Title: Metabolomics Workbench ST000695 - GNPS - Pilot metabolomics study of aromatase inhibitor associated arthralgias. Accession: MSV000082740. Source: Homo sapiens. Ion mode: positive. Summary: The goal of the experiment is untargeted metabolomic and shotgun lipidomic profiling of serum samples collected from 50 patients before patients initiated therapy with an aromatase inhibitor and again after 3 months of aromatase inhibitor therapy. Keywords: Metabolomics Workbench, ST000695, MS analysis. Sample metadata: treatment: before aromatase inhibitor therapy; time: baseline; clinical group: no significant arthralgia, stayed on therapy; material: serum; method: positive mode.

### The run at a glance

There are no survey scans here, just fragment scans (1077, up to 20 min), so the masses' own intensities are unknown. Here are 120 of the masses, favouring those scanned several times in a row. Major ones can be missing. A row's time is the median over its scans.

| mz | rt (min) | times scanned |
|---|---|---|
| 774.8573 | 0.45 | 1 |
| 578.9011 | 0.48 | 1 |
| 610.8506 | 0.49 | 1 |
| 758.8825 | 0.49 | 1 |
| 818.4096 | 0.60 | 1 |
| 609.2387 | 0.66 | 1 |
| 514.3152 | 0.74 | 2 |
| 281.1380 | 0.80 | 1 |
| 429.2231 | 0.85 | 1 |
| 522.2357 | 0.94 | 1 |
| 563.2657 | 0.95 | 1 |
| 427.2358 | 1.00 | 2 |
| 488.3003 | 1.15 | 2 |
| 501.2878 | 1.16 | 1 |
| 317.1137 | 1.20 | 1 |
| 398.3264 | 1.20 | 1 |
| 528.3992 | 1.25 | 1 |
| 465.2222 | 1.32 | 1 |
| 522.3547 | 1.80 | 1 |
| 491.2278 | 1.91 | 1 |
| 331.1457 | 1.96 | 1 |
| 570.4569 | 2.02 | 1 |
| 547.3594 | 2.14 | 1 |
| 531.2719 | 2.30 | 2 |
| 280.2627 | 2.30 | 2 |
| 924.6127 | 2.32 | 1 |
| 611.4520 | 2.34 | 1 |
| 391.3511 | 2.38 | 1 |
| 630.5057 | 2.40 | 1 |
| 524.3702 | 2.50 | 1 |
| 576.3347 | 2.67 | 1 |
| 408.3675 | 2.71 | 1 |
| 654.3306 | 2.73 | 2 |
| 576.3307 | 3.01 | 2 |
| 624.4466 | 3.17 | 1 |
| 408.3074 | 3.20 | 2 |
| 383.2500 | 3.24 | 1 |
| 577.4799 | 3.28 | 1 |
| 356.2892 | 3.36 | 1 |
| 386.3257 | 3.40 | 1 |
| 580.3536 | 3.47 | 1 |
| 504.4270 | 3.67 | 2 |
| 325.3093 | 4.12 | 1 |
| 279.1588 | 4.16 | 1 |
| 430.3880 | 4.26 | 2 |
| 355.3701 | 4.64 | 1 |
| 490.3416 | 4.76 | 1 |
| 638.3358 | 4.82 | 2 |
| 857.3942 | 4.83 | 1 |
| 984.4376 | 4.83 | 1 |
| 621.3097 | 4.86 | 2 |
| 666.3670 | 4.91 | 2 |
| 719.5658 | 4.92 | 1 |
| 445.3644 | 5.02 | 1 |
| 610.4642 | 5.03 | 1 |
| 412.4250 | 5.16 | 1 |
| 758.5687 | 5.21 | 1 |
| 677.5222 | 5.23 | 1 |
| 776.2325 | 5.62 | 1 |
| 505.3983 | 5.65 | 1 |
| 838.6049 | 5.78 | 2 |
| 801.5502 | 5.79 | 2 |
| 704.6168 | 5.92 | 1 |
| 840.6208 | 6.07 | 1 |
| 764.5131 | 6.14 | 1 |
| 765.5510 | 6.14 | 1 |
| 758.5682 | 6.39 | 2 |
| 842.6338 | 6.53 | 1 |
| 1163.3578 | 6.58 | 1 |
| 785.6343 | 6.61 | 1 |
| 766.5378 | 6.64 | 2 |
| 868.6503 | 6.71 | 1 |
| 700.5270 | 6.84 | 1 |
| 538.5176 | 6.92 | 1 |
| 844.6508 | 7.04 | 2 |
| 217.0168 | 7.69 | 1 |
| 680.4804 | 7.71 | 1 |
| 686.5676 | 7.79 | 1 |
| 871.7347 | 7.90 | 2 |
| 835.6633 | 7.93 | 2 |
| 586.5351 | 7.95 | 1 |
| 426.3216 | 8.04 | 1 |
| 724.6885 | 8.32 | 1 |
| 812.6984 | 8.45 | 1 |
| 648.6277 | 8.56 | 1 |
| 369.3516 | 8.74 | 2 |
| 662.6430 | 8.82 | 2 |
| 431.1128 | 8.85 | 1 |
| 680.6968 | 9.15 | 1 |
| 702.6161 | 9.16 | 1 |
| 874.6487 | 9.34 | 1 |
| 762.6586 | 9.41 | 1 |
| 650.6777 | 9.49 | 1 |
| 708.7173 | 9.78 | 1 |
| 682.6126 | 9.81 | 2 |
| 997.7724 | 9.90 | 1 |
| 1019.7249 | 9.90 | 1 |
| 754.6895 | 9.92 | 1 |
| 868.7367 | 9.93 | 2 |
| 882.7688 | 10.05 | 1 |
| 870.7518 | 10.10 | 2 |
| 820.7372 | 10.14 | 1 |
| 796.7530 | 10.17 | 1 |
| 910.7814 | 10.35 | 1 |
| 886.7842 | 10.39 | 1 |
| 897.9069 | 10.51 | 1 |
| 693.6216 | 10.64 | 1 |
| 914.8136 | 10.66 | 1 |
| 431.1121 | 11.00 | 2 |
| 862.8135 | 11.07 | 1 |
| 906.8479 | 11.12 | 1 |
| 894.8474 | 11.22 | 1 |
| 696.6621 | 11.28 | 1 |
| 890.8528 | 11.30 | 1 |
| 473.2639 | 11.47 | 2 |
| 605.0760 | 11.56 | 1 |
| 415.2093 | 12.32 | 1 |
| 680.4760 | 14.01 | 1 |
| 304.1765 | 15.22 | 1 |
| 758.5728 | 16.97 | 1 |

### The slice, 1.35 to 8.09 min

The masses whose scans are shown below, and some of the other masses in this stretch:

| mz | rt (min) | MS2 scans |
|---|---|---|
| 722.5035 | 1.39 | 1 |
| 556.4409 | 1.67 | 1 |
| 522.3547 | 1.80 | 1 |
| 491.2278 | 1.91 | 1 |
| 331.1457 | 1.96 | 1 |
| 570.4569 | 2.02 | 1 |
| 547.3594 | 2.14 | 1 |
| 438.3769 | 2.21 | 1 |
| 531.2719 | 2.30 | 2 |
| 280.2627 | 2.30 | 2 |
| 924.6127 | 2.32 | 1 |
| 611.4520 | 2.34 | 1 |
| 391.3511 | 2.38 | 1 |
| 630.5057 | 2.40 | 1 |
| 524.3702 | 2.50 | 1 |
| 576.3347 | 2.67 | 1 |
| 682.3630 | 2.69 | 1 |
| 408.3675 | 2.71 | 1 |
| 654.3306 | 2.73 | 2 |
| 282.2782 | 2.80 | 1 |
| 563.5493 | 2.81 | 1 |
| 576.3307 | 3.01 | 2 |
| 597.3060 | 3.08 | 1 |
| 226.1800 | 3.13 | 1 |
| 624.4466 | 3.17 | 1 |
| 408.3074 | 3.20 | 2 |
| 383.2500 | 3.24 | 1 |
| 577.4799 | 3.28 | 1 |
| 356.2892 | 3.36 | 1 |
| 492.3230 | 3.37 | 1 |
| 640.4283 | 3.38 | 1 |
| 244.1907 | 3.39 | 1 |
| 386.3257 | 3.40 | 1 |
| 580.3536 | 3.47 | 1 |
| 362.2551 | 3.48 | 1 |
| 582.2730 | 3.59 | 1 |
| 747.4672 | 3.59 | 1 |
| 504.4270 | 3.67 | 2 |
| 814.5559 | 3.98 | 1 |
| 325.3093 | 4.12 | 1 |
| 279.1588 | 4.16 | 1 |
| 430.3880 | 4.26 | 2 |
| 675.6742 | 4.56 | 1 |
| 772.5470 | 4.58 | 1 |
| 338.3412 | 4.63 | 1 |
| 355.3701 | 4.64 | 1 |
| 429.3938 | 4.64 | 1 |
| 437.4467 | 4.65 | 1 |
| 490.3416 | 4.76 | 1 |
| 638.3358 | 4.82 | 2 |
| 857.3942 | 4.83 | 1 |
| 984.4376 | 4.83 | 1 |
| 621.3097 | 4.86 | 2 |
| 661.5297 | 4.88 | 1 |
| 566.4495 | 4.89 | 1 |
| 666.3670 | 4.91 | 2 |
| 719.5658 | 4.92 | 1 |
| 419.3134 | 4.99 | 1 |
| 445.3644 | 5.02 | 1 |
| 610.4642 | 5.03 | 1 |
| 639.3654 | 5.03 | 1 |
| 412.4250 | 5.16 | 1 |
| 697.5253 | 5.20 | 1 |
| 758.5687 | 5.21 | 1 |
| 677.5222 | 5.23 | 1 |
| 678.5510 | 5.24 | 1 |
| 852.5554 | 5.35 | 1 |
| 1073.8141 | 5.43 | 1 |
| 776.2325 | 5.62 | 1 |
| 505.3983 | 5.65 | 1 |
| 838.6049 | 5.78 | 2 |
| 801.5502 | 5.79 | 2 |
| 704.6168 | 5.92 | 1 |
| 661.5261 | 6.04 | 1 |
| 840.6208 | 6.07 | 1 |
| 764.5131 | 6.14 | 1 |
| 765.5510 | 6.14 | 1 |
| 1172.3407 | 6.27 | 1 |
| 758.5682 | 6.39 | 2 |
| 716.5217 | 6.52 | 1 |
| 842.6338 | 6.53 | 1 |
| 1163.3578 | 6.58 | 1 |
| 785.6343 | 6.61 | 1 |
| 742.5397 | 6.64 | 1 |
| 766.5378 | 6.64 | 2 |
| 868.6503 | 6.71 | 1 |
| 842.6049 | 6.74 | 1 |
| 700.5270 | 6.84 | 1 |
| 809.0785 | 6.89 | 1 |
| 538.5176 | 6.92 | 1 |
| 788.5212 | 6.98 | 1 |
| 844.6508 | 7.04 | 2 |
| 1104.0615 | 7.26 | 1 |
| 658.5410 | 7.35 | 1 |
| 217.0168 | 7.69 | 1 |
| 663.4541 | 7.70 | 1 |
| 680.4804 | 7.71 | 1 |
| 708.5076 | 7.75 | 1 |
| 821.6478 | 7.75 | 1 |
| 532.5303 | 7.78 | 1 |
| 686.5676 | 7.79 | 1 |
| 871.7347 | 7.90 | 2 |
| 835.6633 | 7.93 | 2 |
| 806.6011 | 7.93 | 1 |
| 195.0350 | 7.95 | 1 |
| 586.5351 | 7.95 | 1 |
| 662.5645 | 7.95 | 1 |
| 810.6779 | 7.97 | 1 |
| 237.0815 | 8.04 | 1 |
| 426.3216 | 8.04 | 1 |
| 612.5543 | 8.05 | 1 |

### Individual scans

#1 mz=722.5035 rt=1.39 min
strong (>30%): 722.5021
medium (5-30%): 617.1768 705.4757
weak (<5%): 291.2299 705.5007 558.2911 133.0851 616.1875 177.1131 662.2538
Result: Tentative composition C37H72NO12+.

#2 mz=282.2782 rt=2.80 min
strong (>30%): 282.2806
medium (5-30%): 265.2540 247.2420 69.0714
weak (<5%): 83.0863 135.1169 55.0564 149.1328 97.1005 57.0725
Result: Tentatively the lipid FA 18:1 amide (C18H35NO, [M+H]+). Estimated probability 0.56.
Peaks: m/z 83.0863 C6H11+ | m/z 97.1005 C7H13+ | m/z 135.1169 C10H15+ | m/z 149.1328 C11H17+ | m/z 247.2420 C18H31+ loss of H2O + NH3 | m/z 265.2540 C18H33O+ loss of NH3 | m/z 282.2806 C18H36NO+ (precursor)

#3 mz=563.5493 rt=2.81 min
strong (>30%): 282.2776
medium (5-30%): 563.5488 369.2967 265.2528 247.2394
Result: Comes out with scan 2, and the two masses fit one molecule, C18H35NO, as [M+H]+ there and [2M+H]+ here. The ion is then C36H71N2O2+.
Peaks: m/z 247.2394 C13H31N2O2+ | m/z 265.2528 C18H33O+ | m/z 282.2776 C18H36NO+ | m/z 563.5488 C36H71N2O2+ (precursor)

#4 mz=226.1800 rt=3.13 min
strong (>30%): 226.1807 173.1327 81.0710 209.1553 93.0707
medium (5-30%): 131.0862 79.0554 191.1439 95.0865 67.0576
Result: Ion formula C13H24NO2+; adduct and structure open. Estimated probability 0.99.
Peaks: m/z 79.0554 C6H7+ | m/z 81.0710 C6H9+ | m/z 93.0707 C7H9+ | m/z 95.0865 C7H11+ | m/z 131.0862 C10H11+ | m/z 173.1327 C13H17+ loss of 2 H2O + NH3 | m/z 191.1439 C13H19O+ loss of H2O + NH3 | m/z 209.1553 C13H21O2+ loss of NH3 | m/z 226.1807 C13H24NO2+ (precursor)

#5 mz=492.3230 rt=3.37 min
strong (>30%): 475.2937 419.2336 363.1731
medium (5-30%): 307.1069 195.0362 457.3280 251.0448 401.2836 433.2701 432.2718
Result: Best formula C26H48NO4P as [M+Na]+; not identified further.
Peaks: m/z 251.0448 C10H13NaO4P+ | m/z 307.1069 C14H21NaO4P+ | m/z 363.1731 C18H29NaO4P+ | m/z 401.2836 C22H42O4P+ loss of C4H6NNa | m/z 419.2336 C22H37NaO4P+ loss of C4H11N | m/z 475.2937 C26H45NaO4P+ loss of NH3

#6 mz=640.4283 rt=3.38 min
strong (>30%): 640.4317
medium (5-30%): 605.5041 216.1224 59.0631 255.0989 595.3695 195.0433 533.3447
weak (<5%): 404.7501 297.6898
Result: Mass differences fit C2H7N to 595.3695.

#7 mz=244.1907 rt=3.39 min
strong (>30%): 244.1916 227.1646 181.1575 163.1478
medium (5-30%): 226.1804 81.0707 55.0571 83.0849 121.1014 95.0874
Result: Ion formula C13H26NO3+; adduct and structure open. Estimated probability 1.00. Likely class: Fatty Acyls.
Peaks: m/z 81.0707 C6H9+ | m/z 83.0849 C6H11+ | m/z 121.1014 C9H13+ | m/z 163.1478 C12H19+ | m/z 226.1804 C13H24NO2+ loss of H2O | m/z 227.1646 C13H23O3+ loss of NH3 | m/z 244.1916 C13H26NO3+ (precursor)

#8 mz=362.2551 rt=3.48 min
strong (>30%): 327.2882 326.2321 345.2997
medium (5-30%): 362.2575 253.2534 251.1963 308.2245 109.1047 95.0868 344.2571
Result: Tentative composition C18H36NO6+. A better scan would help confirm this. Some main peaks are unassigned, so the spectrum may be mixed.

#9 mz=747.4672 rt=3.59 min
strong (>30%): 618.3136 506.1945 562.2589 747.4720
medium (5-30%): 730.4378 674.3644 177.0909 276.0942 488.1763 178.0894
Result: Level 4: C39H69N2O8P | [M+Na]+.
Peaks: m/z 177.0909 C11H13O2+ | m/z 506.1945 C23H34NNaO8P+ | m/z 562.2589 C27H42NNaO8P+ | m/z 618.3136 C31H50NNaO8P+ | m/z 730.4378 C39H66NNaO8P+ loss of NH3 | m/z 747.4720 C39H69N2NaO8P+ (precursor)

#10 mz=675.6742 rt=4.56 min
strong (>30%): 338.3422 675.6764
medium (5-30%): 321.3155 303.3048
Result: Ion formula C44H87N2O2+; adduct and structure open. Estimated probability 0.98.
Peaks: m/z 303.3048 C22H39+ | m/z 321.3155 C22H41O+ | m/z 338.3422 C22H44NO+ | m/z 675.6764 C44H87N2O2+ (precursor)

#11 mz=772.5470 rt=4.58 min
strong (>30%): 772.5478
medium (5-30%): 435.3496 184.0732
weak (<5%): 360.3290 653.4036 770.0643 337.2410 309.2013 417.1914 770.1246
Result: Tentatively the lipid PC 34:3;O (C42H78NO9P, [M+H]+). Estimated probability 0.58.
Peaks: m/z 184.0732 C5H15NO4P+ | m/z 360.3290 C24H42NO+ | m/z 435.3496 C27H47O4+ | m/z 772.5478 C42H79NO9P+ (precursor)

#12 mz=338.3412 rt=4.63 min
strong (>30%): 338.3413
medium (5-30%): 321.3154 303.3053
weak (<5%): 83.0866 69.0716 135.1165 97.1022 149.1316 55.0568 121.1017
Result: C22H43NO, seen as [M+H]+: FA 22:1 amide.
Peaks: m/z 83.0866 C6H11+ | m/z 97.1022 C7H13+ | m/z 121.1017 C9H13+ | m/z 135.1165 C10H15+ | m/z 149.1316 C11H17+ | m/z 303.3053 C22H39+ loss of H2O + NH3 | m/z 321.3154 C22H41O+ loss of NH3 | m/z 338.3413 C22H44NO+ (precursor)

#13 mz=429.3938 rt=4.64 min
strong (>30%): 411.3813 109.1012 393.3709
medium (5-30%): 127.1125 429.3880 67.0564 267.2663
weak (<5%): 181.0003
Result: Likely formula C26H52O4 ([M+H]+, ion C26H53O4+). Estimated probability 1.00.
Peaks: m/z 109.1012 C8H13+ | m/z 127.1125 C8H15O+ | m/z 393.3709 C26H49O2+ loss of 2 H2O | m/z 411.3813 C26H51O3+ loss of H2O

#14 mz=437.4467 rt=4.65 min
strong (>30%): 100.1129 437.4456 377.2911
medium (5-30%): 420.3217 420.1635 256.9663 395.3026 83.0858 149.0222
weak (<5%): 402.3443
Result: Likely formula C28H56N2O ([M+H]+, ion C28H57N2O+). Estimated probability 0.92.
Peaks: m/z 83.0858 C6H11+ | m/z 100.1129 C6H14N+ | m/z 437.4456 C28H57N2O+ (precursor)

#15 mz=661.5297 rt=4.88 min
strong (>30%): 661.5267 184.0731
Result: Fragments are those of a sphingomyelin. Mass fits SM 31:1;O2, C36H73N2O6P, as [M+H]+. Sum composition; the individual chains are not resolved.
Peaks: m/z 184.0731 C5H15NO4P+ | m/z 661.5267 C36H74N2O6P+ (precursor)

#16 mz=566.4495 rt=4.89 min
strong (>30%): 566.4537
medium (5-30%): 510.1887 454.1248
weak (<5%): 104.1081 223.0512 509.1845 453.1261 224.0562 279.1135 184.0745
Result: Tentative composition C30H65NO6P+.

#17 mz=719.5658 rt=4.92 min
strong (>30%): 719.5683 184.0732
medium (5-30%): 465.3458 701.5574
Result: Likely formula C39H79N2O7P ([M+H]+, ion C39H80N2O7P+). Estimated probability 0.92.
Peaks: m/z 184.0732 C5H15NO4P+ | m/z 465.3458 C23H50N2O5P+ | m/z 701.5574 C39H78N2O6P+ loss of H2O | m/z 719.5683 C39H80N2O7P+ (precursor)

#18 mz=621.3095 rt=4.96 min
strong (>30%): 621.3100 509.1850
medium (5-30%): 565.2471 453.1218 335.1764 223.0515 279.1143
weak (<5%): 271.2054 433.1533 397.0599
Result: Likely formula C33H50O7P2 ([M+H]+, ion C33H51O7P2+). Estimated probability 0.94. Likely class: Benzene and substituted derivatives.
Peaks: m/z 271.2054 C19H27O+ | m/z 397.0599 C17H19O7P2+ | m/z 433.1533 C19H31O7P2+ | m/z 453.1218 C21H27O7P2+ | m/z 509.1850 C25H35O7P2+ | m/z 565.2471 C29H43O7P2+ loss of C4H8 | m/z 621.3100 C33H51O7P2+ (precursor)

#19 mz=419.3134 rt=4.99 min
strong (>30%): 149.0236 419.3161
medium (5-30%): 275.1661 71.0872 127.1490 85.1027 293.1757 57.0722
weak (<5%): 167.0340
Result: Ion formula C26H43O4+; adduct and structure open. Estimated probability 0.99.
Peaks: m/z 127.1490 C9H19+ | m/z 149.0236 C8H5O3+ | m/z 167.0340 C8H7O4+ | m/z 275.1661 C17H23O3+ | m/z 293.1757 C17H25O4+ | m/z 419.3161 C26H43O4+ (precursor)

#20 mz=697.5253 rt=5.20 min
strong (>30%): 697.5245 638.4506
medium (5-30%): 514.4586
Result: Lipid SM 32:1;O2 (C37H75N2O6P, [M+Na]+); chains and positions are not fixed. Estimated probability 0.97.
Peaks: m/z 638.4506 C34H66NNaO6P+ loss of C3H9N | m/z 697.5245 C37H75N2NaO6P+ (precursor)

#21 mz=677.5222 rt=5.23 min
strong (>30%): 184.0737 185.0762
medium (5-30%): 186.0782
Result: Likely formula C36H70NO7P ([M+NH4]+, ion C36H74N2O7P+). Estimated probability 0.80.
Peaks: m/z 184.0737 C5H15NO4P+

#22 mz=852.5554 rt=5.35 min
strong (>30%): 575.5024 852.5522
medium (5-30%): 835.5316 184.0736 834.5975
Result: Lipid: PI 34:2 (C43H79O13P, [M+NH4]+).
Peaks: m/z 575.5024 C37H67O4+ | m/z 835.5316 C43H80O13P+ loss of NH3 | m/z 852.5522 C43H83NO13P+ (precursor)

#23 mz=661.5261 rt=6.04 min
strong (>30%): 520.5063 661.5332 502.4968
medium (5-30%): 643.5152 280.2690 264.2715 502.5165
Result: Likely the lipid PE-Cer 34:1;O2 (C36H73N2O6P, [M+H]+). Estimated probability 0.73.
Peaks: m/z 502.4968 C34H64NO+ | m/z 520.5063 C34H66NO2+ | m/z 643.5152 C36H72N2O5P+ loss of H2O | m/z 661.5332 C36H74N2O6P+ (precursor)

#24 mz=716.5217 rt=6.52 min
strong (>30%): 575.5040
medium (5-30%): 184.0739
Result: Ion formula C39H75NO8P+; adduct and structure open. Estimated probability 0.99. Likely class: Glycerophospholipids.
Peaks: m/z 184.0739 C5H15NO4P+ | m/z 575.5040 C37H67O4+

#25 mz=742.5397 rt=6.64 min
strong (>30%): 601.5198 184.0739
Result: Ion formula C41H77NO8P+; adduct and structure open. Estimated probability 0.98.
Peaks: m/z 184.0739 C5H15NO4P+ | m/z 601.5198 C39H69O4+

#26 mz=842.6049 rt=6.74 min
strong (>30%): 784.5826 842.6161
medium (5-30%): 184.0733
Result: Tentatively the lipid PC O-42:9 (C50H84NO7P, [M+H]+). Estimated probability 0.64.
Peaks: m/z 184.0733 C5H15NO4P+ | m/z 784.5826 C48H81O6P+• | m/z 842.6161 C50H85NO7P+ (precursor)

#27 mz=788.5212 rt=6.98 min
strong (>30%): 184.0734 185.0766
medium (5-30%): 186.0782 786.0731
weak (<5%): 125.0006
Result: Formula only (level 4): ion C45H75NO8P+; adduct uncertain.
Peaks: m/z 125.0006 C2H6O4P+ | m/z 184.0734 C5H15NO4P+

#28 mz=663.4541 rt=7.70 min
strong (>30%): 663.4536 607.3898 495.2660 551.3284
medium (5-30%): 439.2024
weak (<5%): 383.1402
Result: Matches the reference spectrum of Tris(2,4-di-tert-butylphenyl)phosphate. Formula C42H63O4P, ion [M+H]+, structure CC(C)(C)c1ccc(OP(=O)(Oc2ccc(C(C)(C)C)cc2C(C)(C)C)Oc2ccc(C(C)(C)C)cc2C(C)(C)C)c(C(C)(C)C)c1.
Peaks: m/z 383.1402 C22H24O4P+ | m/z 439.2024 C26H32O4P+ | m/z 495.2660 C30H40O4P+ | m/z 551.3284 C34H48O4P+ | m/z 607.3898 C38H56O4P+ loss of C4H8 | m/z 663.4536 C42H64O4P+ (precursor)

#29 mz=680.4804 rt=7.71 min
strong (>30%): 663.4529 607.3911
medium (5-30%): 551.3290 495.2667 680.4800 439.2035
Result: Appears at about the same time as scan 28, and the two masses fit one molecule, C42H63O4P, as [M+H]+ there and [M+NH4]+ here. Likely Tris(2,4-di-tert-butylphenyl)phosphate, CC(C)(C)c1ccc(OP(=O)(Oc2ccc(C(C)(C)C)cc2C(C)(C)C)Oc2ccc(C(C)(C)C)cc2C(C)(C)C)c(C(C)(C)C)c1 or a close isomer (C42H63O4P, [M+NH4]+). Estimated probability 0.78.
Chance of each structure for C42H63O4P [M+NH4]+: Tris(2,4-di-tert-butylphenyl)phosphate, CC(C)(C)c1ccc(OP(=O)(Oc2ccc(C(C)(C)C)cc2C(C)(C)C)Oc2ccc(C(C)(C)C)cc2C(C)(C)C)c(C(C)(C)C)c1 (36%) | tris(3,5-ditert-butylphenyl) phosphate, CC(C)(C)c1cc(OP(=O)(Oc2cc(C(C)(C)C)cc(C(C)(C)C)c2)Oc2cc(C(C)(C)C)cc(C(C)(C)C)c2)cc(C(C)(C)C)c1 (4%) | something else (60%)
Peaks: m/z 439.2035 C26H32O4P+ | m/z 495.2667 C30H40O4P+ | m/z 551.3290 C34H48O4P+ | m/z 607.3911 C38H56O4P+ loss of C4H11N | m/z 663.4529 C42H64O4P+ loss of NH3 | m/z 680.4800 C42H67NO4P+ (precursor)

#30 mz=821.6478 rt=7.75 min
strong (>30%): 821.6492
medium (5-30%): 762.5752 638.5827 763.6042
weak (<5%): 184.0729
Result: Likely the lipid SM 41:2;O2 (C46H91N2O6P, [M+Na]+). Estimated probability 0.90.
Peaks: m/z 762.5752 C43H82NNaO6P+ loss of C3H9N | m/z 763.6042 C44H85NaO6P+ loss of C2H6N2 | m/z 821.6492 C46H91N2NaO6P+ (precursor)

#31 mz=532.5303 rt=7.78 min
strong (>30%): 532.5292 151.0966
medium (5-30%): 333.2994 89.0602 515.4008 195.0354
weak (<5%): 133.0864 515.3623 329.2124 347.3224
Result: Tentative composition C32H70NO4+. A better scan would help confirm this. Estimated probability 0.73.
Chance of each structure for C32H66O4 [M+NH4]+: 2-[2-(2-hexacosoxyethoxy)ethoxy]ethanol, CCCCCCCCCCCCCCCCCCCCCCCCCCOCCOCCOCCO (23%) | 1-[2-[2-(2-tridecoxyethoxy)ethoxy]ethoxy]tridecane, CCCCCCCCCCCCCOCCOCCOCCOCCCCCCCCCCCCC (8%) | something else (69%)
Peaks: m/z 151.0966 C6H15O4+ | m/z 333.2994 C19H41O4+ | m/z 532.5292 C32H70NO4+ (precursor)

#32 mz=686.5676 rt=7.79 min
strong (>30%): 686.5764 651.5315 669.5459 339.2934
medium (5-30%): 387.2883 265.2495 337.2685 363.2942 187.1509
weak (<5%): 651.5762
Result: Ion formula C43H76NO5+; adduct and structure open. Estimated probability 1.00.
Peaks: m/z 339.2934 C24H37N+• | m/z 387.2883 C25H39O3+ | m/z 651.5315 C43H71O4+ loss of H2O + NH3 | m/z 669.5459 C43H73O5+ loss of NH3 | m/z 686.5764 C43H76NO5+ (precursor)

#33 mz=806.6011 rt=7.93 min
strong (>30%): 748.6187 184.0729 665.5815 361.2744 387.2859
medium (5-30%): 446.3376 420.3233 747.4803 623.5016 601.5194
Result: Tentative composition C47H85NO7P+. Estimated probability 0.54.
Peaks: m/z 184.0729 C5H15NO4P+ | m/z 361.2744 C23H37O3+ | m/z 420.3233 C22H47NO4P+ | m/z 446.3376 C24H49NO4P+ | m/z 601.5194 C39H69O4+

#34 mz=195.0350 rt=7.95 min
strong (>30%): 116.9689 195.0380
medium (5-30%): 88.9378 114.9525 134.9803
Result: Reads as inorganic or metal-containing ion. Estimated probability 0.80.

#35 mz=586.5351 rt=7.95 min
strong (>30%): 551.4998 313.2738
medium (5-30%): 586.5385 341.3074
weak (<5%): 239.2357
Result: Ion formula C35H72NO5+; adduct and structure open.

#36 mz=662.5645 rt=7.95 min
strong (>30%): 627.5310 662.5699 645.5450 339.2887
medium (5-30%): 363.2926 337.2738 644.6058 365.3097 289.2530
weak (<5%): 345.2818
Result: Ion formula C41H76NO5+; adduct and structure open. Estimated probability 0.99.
Peaks: m/z 289.2530 C20H33O+ | m/z 337.2738 C21H37O3+ | m/z 339.2887 C21H39O3+ | m/z 345.2818 C23H37O2+ | m/z 627.5310 C41H71O4+ loss of H2O + NH3 | m/z 645.5450 C41H73O5+ loss of NH3 | m/z 662.5699 C41H76NO5+ (precursor)

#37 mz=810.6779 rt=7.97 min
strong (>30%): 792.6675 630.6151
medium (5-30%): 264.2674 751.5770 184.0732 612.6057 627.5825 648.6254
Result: Tentatively the lipid HexCer 42:2;O2 (C48H91NO8, [M+H]+). Estimated probability 0.55.
Peaks: m/z 264.2674 C18H34N+ | m/z 630.6151 C42H80NO2+ | m/z 648.6254 C42H82NO3+ | m/z 792.6675 C48H90NO7+ loss of H2O

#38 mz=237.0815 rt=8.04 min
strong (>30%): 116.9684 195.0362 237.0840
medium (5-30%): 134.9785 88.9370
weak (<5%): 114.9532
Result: Reads as inorganic or metal-containing ion. Estimated probability 0.93.

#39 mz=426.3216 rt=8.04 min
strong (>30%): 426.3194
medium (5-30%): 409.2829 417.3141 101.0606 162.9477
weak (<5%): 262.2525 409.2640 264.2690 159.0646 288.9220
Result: Mass differences fit C6H10O5 to 264.2690. Small ions: 101.0606 C5H9O2+.

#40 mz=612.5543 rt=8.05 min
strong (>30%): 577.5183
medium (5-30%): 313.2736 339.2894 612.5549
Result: Likely formula C37H70O5 ([M+NH4]+, ion C37H74NO5+). Estimated probability 0.92.
Peaks: m/z 313.2736 C19H37O3+ | m/z 339.2894 C21H39O3+ | m/z 577.5183 C37H69O4+ loss of H2O + NH3 | m/z 612.5549 C37H74NO5+ (precursor)

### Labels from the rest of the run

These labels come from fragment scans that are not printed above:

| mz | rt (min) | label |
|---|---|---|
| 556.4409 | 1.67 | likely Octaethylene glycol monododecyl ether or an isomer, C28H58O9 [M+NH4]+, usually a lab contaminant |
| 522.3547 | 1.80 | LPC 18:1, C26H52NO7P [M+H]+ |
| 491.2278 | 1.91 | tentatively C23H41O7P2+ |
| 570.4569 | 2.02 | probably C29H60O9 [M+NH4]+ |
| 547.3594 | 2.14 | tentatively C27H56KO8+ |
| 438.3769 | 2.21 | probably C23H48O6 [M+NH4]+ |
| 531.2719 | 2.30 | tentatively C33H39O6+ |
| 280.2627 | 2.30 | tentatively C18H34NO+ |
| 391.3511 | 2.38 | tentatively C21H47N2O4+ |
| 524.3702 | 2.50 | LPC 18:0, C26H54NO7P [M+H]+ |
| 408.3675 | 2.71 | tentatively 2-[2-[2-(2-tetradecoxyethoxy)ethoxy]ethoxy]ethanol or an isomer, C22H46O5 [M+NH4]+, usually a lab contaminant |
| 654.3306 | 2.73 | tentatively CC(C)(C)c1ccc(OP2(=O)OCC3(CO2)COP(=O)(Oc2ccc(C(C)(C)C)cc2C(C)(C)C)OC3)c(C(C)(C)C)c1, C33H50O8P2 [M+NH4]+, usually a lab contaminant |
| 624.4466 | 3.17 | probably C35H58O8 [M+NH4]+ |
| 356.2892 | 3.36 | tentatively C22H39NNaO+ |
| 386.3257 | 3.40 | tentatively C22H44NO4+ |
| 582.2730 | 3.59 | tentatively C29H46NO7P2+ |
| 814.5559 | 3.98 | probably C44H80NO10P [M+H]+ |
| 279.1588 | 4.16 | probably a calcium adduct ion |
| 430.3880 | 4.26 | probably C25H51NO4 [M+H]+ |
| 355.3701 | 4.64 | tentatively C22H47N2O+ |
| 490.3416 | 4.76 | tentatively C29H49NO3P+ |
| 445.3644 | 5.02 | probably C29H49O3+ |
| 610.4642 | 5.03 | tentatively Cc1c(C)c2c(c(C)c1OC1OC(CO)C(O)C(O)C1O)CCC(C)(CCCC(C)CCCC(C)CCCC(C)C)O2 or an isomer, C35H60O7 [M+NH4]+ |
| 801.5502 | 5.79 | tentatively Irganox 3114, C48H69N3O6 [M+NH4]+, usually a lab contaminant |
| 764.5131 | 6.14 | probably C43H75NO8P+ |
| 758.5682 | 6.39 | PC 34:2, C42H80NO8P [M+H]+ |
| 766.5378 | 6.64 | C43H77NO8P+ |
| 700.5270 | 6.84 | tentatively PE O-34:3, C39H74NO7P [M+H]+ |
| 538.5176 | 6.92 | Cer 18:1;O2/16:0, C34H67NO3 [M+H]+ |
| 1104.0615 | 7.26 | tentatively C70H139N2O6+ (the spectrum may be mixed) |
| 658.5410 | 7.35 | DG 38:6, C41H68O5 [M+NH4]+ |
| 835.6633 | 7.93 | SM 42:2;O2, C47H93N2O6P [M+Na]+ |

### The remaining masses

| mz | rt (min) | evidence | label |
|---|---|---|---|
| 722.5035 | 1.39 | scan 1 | tentatively C37H72NO12+ |
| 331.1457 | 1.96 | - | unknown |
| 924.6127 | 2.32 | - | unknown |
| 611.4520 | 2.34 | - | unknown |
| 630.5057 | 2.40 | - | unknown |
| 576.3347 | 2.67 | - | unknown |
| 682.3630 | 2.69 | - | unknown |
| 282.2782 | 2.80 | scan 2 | tentatively FA 18:1 amide, C18H35NO [M+H]+, usually a lab contaminant |
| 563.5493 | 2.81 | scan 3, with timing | probably [2M+H]+ of the molecule that gives 282.2782 (tentatively FA 18:1 amide), usually a lab contaminant |
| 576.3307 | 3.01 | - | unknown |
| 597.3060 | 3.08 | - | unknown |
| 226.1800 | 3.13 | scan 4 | C13H24NO2+ |
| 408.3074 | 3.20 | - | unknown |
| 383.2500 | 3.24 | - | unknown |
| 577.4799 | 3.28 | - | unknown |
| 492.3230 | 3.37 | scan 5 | probably C26H48NO4P [M+Na]+ |
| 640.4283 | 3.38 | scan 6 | unknown |
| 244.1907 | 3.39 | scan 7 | C13H26NO3+ |
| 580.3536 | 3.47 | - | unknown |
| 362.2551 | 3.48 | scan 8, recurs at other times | tentatively C18H36NO6+ (the spectrum may be mixed) (perhaps background, or a peak's tail) |
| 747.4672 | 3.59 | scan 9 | probably C39H69N2O8P [M+Na]+ |
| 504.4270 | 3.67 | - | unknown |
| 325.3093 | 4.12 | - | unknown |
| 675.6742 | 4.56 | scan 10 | C44H87N2O2+ |
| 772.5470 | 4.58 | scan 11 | tentatively PC 34:3;O, C42H78NO9P [M+H]+ |
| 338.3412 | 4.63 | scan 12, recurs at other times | putatively FA 22:1 amide, C22H43NO [M+H]+, usually a lab contaminant (perhaps background, or a peak's tail) |
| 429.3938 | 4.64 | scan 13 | probably C26H52O4 [M+H]+ |
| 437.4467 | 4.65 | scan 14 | probably C28H56N2O [M+H]+ |
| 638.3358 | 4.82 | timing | probably [M+NH4]+ of the molecule that gives 621.3097 (C33H50O7P2) |
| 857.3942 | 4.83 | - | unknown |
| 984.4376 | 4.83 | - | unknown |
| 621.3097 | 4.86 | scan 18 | probably C33H50O7P2 [M+H]+ |
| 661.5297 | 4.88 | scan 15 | SM 31:1;O2, C36H73N2O6P [M+H]+ |
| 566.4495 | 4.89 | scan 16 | tentatively C30H65NO6P+ |
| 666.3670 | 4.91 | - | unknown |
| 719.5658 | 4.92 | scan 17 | probably C39H79N2O7P [M+H]+ |
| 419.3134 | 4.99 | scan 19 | C26H43O4+ |
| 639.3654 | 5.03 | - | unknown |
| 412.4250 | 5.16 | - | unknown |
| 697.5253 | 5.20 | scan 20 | SM 32:1;O2, C37H75N2O6P [M+Na]+ |
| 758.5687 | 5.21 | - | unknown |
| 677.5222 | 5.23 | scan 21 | probably C36H70NO7P [M+NH4]+ |
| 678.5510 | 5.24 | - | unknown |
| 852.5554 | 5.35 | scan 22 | PI 34:2, C43H79O13P [M+NH4]+ |
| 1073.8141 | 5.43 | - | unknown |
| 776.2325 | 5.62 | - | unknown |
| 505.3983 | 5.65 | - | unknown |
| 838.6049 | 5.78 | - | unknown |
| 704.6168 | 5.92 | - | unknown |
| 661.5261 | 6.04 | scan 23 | likely PE-Cer 34:1;O2, C36H73N2O6P [M+H]+ |
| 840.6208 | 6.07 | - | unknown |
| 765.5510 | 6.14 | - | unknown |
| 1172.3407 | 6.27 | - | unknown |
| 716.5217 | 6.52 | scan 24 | C39H75NO8P+ |
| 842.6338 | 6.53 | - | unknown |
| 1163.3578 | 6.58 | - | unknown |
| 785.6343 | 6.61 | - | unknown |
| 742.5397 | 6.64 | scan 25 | C41H77NO8P+ |
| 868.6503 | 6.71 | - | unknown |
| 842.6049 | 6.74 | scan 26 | tentatively PC O-42:9, C50H84NO7P [M+H]+ |
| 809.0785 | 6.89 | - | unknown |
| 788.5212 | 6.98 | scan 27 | C45H75NO8P+ |
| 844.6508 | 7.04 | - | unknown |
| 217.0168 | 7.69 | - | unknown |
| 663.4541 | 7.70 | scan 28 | putatively Tris(2,4-di-tert-butylphenyl)phosphate, C42H63O4P [M+H]+, usually a lab contaminant |
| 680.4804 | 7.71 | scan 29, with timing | probably [M+NH4]+ of the molecule that gives 663.4541 (putatively Tris(2,4-di-tert-butylphenyl)phosphate), usually a lab contaminant |
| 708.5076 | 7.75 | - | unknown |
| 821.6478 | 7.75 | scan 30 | likely SM 41:2;O2, C46H91N2O6P [M+Na]+ |
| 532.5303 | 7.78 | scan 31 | tentatively C32H70NO4+ |
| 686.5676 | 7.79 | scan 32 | C43H76NO5+ |
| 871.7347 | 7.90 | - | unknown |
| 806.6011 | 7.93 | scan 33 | tentatively C47H85NO7P+ |
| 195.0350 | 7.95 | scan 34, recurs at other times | probably an inorganic or metal-containing ion (perhaps background, or a peak's tail) |
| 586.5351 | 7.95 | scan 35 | probably C35H72NO5+ |
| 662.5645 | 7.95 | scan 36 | C41H76NO5+ |
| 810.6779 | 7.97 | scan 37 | tentatively HexCer 42:2;O2, C48H91NO8 [M+H]+ |
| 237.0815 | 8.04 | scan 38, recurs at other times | probably an inorganic or metal-containing ion (perhaps background, or a peak's tail) |
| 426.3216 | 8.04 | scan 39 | unknown |
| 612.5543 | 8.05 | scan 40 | probably C37H70O5 [M+NH4]+ |

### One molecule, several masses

- At 2.80 min, 2 masses probably come from one molecule, tentatively FA 18:1 amide (C18H35NO), usually a lab contaminant: 282.2782 [M+H]+ and 563.5493 [2M+H]+.
- At 4.86 min, 2 masses probably come from one molecule, C33H50O7P2: 621.3097 [M+H]+ and 638.3358 [M+NH4]+.
- At 7.70 min, 2 masses probably come from one molecule, putatively Tris(2,4-di-tert-butylphenyl)phosphate (C42H63O4P), usually a lab contaminant: 663.4541 [M+H]+ and 680.4804 [M+NH4]+.